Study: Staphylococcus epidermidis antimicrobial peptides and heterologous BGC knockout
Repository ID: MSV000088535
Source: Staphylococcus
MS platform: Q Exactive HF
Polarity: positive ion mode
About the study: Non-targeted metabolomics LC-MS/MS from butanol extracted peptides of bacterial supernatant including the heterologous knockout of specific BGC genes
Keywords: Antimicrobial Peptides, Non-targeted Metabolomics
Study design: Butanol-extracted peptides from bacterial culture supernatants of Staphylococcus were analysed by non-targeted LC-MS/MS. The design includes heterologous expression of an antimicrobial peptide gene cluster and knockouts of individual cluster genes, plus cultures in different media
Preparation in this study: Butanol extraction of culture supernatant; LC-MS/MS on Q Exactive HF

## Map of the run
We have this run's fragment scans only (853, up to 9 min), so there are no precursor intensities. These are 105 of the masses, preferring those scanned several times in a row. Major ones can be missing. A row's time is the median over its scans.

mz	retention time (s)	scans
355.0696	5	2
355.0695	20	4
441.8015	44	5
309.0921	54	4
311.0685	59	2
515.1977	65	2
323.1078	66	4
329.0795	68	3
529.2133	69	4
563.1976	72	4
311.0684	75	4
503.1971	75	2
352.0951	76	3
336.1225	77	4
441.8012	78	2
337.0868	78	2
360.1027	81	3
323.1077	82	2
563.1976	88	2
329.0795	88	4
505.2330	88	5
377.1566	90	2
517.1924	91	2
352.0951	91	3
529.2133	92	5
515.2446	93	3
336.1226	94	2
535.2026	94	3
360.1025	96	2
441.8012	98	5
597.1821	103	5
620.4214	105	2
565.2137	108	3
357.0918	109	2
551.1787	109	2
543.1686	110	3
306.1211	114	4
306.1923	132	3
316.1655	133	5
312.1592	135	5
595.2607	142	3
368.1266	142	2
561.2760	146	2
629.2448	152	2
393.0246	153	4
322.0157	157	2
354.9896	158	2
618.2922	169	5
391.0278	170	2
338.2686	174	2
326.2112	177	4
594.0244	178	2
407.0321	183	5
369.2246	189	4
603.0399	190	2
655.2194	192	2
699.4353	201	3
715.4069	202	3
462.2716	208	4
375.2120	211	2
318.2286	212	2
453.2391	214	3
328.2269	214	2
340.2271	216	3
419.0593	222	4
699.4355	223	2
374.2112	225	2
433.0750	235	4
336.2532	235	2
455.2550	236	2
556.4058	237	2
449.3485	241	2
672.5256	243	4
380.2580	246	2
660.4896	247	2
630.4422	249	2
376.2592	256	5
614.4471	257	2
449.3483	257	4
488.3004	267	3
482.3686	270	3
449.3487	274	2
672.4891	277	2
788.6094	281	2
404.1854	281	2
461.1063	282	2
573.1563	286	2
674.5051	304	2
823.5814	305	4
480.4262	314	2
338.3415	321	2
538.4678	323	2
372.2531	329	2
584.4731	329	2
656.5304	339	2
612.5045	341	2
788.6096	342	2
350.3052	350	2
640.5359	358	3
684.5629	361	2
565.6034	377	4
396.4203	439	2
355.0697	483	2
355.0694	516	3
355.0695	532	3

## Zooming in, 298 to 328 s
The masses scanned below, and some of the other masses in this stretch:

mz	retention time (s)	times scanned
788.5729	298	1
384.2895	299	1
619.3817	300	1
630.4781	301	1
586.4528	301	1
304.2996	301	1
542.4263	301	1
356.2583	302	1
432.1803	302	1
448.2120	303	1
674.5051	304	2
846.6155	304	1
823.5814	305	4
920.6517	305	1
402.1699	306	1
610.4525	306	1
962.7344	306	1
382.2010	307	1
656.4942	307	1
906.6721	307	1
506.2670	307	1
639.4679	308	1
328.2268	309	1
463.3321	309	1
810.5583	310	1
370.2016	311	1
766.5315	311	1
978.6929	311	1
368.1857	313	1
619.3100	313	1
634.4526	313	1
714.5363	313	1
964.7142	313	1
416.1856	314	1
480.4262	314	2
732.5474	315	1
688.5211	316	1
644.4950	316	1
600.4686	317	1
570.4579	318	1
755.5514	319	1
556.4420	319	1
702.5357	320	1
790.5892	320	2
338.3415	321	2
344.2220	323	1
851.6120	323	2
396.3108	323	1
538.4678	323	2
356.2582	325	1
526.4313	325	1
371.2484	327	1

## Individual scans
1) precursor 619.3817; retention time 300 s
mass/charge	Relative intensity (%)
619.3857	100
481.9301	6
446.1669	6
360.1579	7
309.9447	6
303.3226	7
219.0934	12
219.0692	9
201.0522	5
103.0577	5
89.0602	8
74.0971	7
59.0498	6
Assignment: Ion formula probably C30H60KO10+. This ion alone may not settle the call.

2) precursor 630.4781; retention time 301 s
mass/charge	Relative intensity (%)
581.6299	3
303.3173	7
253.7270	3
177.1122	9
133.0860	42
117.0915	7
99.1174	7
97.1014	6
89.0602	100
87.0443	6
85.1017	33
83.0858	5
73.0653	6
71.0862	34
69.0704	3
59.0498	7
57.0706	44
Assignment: Fragments: 133.0860 C6H13O3+, 89.0602 C4H9O2+, 71.0862 C5H11+, 57.0706 C4H9+. Tentatively CCCCCCCCCCCOCCOCCOCCOCCOCCOCCOCCOCCOCCOCCO or a related isomer (C31H64O11, [M+NH4]+). Likely class: Organooxygen compounds.

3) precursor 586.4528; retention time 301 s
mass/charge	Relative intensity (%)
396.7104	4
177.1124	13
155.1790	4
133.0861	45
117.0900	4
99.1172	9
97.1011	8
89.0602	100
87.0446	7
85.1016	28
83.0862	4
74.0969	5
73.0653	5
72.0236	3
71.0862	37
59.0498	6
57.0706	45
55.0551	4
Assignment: Fragments: 133.0861 C6H13O3+, 89.0602 C4H9O2+, 71.0862 C5H11+, 57.0706 C4H9+. Tentatively CCCCCCCCCCCOCCOCCOCCOCCOCCOCCOCCOCCOCCO or a related isomer (C29H60O10, [M+NH4]+).

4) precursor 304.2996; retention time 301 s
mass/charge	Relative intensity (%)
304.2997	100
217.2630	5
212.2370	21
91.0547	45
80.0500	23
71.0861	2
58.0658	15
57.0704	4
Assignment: Assigned ions: 212.2370 C14H30N+, 91.0547 C7H7+, 80.0500 C5H6N+. Tentatively Benzododecinium, CCCCCCCCCCCC[N+](C)(C)Cc1ccccc1 or a related isomer (C21H38N, [M]+).

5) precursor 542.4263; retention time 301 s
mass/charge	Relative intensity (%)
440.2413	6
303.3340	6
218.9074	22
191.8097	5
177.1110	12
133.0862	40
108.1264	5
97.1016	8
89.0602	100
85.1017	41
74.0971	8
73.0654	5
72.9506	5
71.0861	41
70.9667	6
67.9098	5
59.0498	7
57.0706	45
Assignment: Assigned product ions: 89.0602 C4H9O2+, 57.0706 C4H9+. Tentatively CCCCCCCCCCCOCCOCCOCCOCCOCCOCCOCCOCCO or a related isomer (C27H56O9, [M+NH4]+).

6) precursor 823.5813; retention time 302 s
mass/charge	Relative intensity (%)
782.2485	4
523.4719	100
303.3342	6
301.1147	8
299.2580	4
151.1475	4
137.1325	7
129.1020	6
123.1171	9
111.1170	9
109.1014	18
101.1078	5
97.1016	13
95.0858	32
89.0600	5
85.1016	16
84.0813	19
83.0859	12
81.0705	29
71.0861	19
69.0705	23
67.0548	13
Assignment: Assigned ions: 523.4719 C33H63O4+, 95.0858 C7H11+, 84.0813 C5H10N+, 81.0705 C6H9+, 71.0861 C5H11+, 69.0705 C5H9+. Tentatively CCCCCCCCCCCCCCC(=O)OCC(COP(=O)(O)OCC(O)COC(=O)C(N)CCCCN)OC(=O)CCCCCCCCCCCCCC or a related isomer (C42H83N2O11P, [M+H]+).
Chance of each structure for C42H83N2O11P [M+H]+: 28% CCCCCCCCCCCCCCC(=O)OCC(COP(=O)(O)OCC(O)COC(=O)C(N)CCCCN)OC(=O)CCCCCCCCCCCCCC; 6% CC(C)CCCCCCCCCCCC(=O)OCC(COP(=O)(O)OCC(O)COC(=O)C(N)CCCCN)OC(=O)CCCCCCCCCCCC(C)C (in silico); 66% other

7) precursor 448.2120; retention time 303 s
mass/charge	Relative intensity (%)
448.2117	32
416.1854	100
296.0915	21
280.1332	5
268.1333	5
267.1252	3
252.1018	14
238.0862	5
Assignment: Fragment formulas: 268.1333 C17H18NO2+, 252.1018 C16H14NO2+. C27H30NO5+; most likely C27H29NO5 as [M+H]+. No structure assigned.

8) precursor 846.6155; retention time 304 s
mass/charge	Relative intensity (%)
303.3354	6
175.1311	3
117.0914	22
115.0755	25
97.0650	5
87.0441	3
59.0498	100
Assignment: Peaks explained: 117.0914 C6H13O2+, 115.0755 C6H11O2+, 97.0650 C6H9O+, 59.0498 C3H7O+. Ion formula probably C42H88NO15+. Likely class: Organooxygen compounds.
Chance of each structure for C42H84O15 [M+NH4]+: 7% CC(O)COC(C)COC(C)COC(C)COC(C)COC(C)COC(C)COC(C)COC(C)COC(C)COC(C)COC(C)COC(C)COCC1CO1 (in silico); 3% CC(CO)OCC(C)OCC(C)OCC(C)OCC(C)OCC(C)OCC(C)OCC(C)OCC(C)OCC(C)OCC(C)OCC(C)OCC(C)OCC1CO1 (in silico); 90% other

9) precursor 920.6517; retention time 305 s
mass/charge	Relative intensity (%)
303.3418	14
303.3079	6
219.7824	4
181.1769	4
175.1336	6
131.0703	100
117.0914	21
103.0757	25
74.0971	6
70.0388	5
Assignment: Fragments: 175.1336 C9H19O3+, 131.0703 C6H11O3+, 117.0914 C6H13O2+, 103.0757 C5H11O2+. Ion formula probably C45H94NO17+.
Chance of each structure for C45H90O17 [M+NH4]+: 12% CC(O)COC(C)COC(C)COC(C)COC(C)COC(C)COC(C)COC(C)COC(C)COC(C)COC(C)COC(C)COC(C)COC(C)COC(C)C(=O)O (in silico); 5% CC(O)COC(C)COC(C)COC(C)COC(C)COC(C)COC(C)COC(C)COC(C)COC(C)COC(C)COC(C)COC(C)COC(C)COCCC(=O)O; 83% other

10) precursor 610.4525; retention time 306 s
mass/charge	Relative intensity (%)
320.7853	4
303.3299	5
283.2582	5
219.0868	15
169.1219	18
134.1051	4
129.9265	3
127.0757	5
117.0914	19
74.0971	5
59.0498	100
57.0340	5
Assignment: Low-mass fragments fit 117.0914 C6H13O2+, 57.0340 C3H5O+.

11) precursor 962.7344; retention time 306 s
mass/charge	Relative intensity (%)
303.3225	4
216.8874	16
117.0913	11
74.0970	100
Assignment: Low-mass fragments fit 117.0913 C6H13O2+, 74.0970 C4H12N+.

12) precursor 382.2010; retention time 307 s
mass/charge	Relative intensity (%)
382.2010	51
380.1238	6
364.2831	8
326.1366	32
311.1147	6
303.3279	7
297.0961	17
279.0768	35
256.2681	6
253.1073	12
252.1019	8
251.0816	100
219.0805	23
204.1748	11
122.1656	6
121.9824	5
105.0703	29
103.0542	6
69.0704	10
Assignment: Composition C23H28NO4+; not identified further. A better scan would help confirm this.

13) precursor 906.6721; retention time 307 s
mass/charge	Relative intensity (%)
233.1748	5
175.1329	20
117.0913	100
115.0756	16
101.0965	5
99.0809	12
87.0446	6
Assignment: Peaks explained: 175.1329 C9H19O3+, 117.0913 C6H13O2+, 115.0756 C6H11O2+, 99.0809 C6H11O+. [M+NH4]+ of C45H92O16, probably CC(O)COC(C)COC(C)COC(C)COC(C)COC(C)COC(C)COC(C)COC(C)COC(C)COC(C)COC(C)COC(C)COC(C)COC(C)CO. Likely class: Organooxygen compounds.
Chance of each structure for C45H92O16 [M+NH4]+: 77% CC(O)COC(C)COC(C)COC(C)COC(C)COC(C)COC(C)COC(C)COC(C)COC(C)COC(C)COC(C)COC(C)COC(C)COC(C)CO; 23% other

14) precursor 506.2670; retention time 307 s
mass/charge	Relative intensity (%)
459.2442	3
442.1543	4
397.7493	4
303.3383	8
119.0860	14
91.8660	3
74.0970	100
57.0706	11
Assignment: Formula candidates: C27H41NO6P+ 0.39. Low-mass fragments fit 119.0860 C9H11+, 74.0970 C4H12N+.

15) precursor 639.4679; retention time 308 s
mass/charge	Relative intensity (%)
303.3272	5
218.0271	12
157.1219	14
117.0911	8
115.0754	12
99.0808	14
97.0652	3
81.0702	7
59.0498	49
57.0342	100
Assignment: Fragment formulas: 59.0498 C3H7O+, 57.0342 C3H5O+. Ion formula probably C33H67O11+.
Chance of each structure: 8% PPG (11), CC(O)COC(C)COC(C)COC(C)COC(C)COC(C)COC(C)COC(C)COC(C)COC(C)COC(C)CO as [M+H-H2O]+; 6% C=CCOCC(C)OCC(C)OCC(C)OCC(C)OCC(C)OCC(C)OCC(C)OCC(C)OCC(C)OCC(C)O as [M+H]+ (in silico); 6% C=CCOC(C)COC(C)COC(C)COC(C)COC(C)COC(C)COC(C)COC(C)COC(C)COC(C)CO as [M+H]+ (in silico); 80% other

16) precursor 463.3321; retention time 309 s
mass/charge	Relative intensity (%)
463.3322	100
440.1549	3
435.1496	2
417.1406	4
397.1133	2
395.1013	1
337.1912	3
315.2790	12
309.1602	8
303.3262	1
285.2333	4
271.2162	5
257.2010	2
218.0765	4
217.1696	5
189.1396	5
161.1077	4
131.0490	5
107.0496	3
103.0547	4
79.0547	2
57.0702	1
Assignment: Low-mass fragments fit 161.1077 C10H13N2+, 107.0496 C7H7O+, 103.0547 C8H7+, 79.0547 C6H7+, 57.0702 C4H9+.

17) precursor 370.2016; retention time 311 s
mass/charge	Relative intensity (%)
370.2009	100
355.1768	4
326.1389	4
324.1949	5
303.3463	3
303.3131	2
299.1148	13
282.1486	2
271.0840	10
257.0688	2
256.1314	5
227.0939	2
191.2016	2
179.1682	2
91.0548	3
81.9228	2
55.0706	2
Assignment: Composition C22H28NO4+; not identified further. A better scan would help confirm this.

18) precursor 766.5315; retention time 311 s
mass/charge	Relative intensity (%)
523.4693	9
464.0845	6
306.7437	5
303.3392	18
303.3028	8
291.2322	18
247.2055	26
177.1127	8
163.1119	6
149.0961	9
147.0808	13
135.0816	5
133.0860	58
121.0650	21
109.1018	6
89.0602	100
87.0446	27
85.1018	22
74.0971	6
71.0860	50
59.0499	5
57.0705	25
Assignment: Fragments: 133.0860 C6H13O3+, 89.0602 C4H9O2+, 87.0446 C4H7O2+, 71.0860 C5H11+. Tentatively CCCCCCCCCc1ccc(OCCOCCOCCOCCOCCOCCOCCOCCOCCOCCOCCOCCO)cc1 or a related isomer (C39H72O13, [M+NH4]+). Likely class: Phenol ethers.
Chance of each structure for C39H72O13 [M+NH4]+: 34% CCCCCCCCCc1ccc(OCCOCCOCCOCCOCCOCCOCCOCCOCCOCCOCCOCCO)cc1; 10% CCCCCCC(C)(C)c1ccc(OCCOCCOCCOCCOCCOCCOCCOCCOCCOCCOCCOCCO)cc1; 6% CCC(C)CCC(CC)c1ccc(OCCOCCOCCOCCOCCOCCOCCOCCOCCOCCOCCOCCO)cc1; 3% CCCCC(CCCC)c1ccc(OCCOCCOCCOCCOCCOCCOCCOCCOCCOCCOCCOCCO)cc1; 47% other

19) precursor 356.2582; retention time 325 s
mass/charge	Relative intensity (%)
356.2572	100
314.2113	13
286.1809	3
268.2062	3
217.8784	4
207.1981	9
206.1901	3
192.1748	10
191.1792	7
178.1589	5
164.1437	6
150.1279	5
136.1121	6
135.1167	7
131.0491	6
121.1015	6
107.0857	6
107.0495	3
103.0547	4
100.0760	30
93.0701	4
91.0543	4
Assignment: Precursor loses C3H6 to 314.2113. Low-mass fragments fit 164.1437 C11H18N+, 135.1167 C10H15+, 131.0491 C9H7O+, 107.0857 C8H11+, 100.0760 C5H10NO+.

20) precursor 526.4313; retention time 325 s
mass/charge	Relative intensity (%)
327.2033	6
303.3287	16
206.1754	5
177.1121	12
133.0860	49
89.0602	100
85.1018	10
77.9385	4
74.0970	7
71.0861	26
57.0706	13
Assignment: Tentatively CCCCCCCCCCCCCOCCOCCOCCOCCOCCOCCOCCO or a related isomer (C27H56O8, [M+NH4]+). Likely class: Organooxygen compounds.

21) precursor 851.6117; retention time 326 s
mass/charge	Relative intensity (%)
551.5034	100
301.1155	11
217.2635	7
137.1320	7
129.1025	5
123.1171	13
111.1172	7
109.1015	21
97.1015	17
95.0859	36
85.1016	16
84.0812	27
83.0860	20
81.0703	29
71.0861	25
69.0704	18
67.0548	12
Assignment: Fragments: 551.5034 C35H67O4+, 95.0859 C7H11+, 81.0703 C6H9+. C44H88N2O11P+; most likely C44H87N2O11P as [M+H]+. No structure assigned. Likely class: Glycerophospholipids.
Chance of each structure for C44H87N2O11P [M+H]+: 29% CCC(C)CCCCCCCCCCCCC(=O)OCC(COP(=O)(O)OCC(O)COC(=O)C(N)CCCCN)OC(=O)CCCCCCCCCCC(C)CC; 17% CCCCCCCCCCCCCCCC(=O)OCC(COP(=O)(O)OCC(O)COC(=O)C(N)CCCCN)OC(=O)CCCCCCCCCCCCCCC; 13% CCCCCCCCCCCCCCCCC(=O)OCC(COP(=O)(O)OCC(O)COC(=O)C(N)CCCCN)OC(=O)CCCCCCCCCCCCCC; 41% other

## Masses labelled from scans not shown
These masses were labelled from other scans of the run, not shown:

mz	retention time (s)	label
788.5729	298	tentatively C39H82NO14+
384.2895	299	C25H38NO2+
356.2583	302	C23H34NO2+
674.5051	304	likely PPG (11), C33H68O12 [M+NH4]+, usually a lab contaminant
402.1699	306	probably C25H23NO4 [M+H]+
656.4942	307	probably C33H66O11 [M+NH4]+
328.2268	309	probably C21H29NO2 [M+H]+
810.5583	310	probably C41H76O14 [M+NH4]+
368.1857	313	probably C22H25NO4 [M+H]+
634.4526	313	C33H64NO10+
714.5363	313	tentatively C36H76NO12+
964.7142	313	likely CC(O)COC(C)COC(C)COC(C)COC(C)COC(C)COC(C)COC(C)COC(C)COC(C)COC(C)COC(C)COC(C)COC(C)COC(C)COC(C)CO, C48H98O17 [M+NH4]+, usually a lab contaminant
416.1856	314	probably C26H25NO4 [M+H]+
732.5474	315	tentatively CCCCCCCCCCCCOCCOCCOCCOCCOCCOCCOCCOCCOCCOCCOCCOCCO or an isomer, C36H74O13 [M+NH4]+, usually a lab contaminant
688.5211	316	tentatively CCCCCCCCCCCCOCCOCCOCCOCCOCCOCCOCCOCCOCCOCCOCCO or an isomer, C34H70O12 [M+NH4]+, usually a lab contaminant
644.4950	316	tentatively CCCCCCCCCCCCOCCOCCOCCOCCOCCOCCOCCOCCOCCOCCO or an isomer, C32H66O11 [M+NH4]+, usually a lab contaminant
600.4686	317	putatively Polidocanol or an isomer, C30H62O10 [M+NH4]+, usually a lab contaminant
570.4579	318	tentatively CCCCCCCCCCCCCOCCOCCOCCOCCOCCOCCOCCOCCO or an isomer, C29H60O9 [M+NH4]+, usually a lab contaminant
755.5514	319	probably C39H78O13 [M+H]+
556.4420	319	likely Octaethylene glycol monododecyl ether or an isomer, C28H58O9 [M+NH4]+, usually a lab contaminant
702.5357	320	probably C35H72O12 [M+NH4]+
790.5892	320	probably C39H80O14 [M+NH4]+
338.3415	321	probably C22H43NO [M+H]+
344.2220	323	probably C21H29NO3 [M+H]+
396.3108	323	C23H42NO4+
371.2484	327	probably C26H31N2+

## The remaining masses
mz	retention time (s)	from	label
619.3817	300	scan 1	tentatively C30H60KO10+
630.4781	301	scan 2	tentatively CCCCCCCCCCCOCCOCCOCCOCCOCCOCCOCCOCCOCCOCCO or an isomer, C31H64O11 [M+NH4]+, usually a lab contaminant
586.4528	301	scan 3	tentatively CCCCCCCCCCCOCCOCCOCCOCCOCCOCCOCCOCCOCCO or an isomer, C29H60O10 [M+NH4]+, usually a lab contaminant
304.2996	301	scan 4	tentatively Benzododecinium or an isomer, C21H38N [M]+, usually a lab contaminant
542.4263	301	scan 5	tentatively CCCCCCCCCCCOCCOCCOCCOCCOCCOCCOCCOCCO or an isomer, C27H56O9 [M+NH4]+, usually a lab contaminant
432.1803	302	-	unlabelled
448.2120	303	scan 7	probably C27H29NO5 [M+H]+
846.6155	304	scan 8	tentatively C42H88NO15+
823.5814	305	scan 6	tentatively CCCCCCCCCCCCCCC(=O)OCC(COP(=O)(O)OCC(O)COC(=O)C(N)CCCCN)OC(=O)CCCCCCCCCCCCCC or an isomer, C42H83N2O11P [M+H]+
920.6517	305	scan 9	tentatively C45H94NO17+
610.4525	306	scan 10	unlabelled
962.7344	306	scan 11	unlabelled
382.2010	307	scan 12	probably C23H28NO4+
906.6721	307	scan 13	likely CC(O)COC(C)COC(C)COC(C)COC(C)COC(C)COC(C)COC(C)COC(C)COC(C)COC(C)COC(C)COC(C)COC(C)COC(C)CO, C45H92O16 [M+NH4]+, usually a lab contaminant
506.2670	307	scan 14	unlabelled
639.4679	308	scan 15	tentatively C33H67O11+
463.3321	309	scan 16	unlabelled
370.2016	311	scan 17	probably C22H28NO4+
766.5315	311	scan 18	tentatively CCCCCCCCCc1ccc(OCCOCCOCCOCCOCCOCCOCCOCCOCCOCCOCCOCCO)cc1 or an isomer, C39H72O13 [M+NH4]+, usually a lab contaminant
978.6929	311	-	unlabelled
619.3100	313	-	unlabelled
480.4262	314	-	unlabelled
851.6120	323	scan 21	probably C44H87N2O11P [M+H]+
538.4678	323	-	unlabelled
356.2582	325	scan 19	unlabelled
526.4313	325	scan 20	tentatively CCCCCCCCCCCCCOCCOCCOCCOCCOCCOCCOCCO or an isomer, C27H56O8 [M+NH4]+, usually a lab contaminant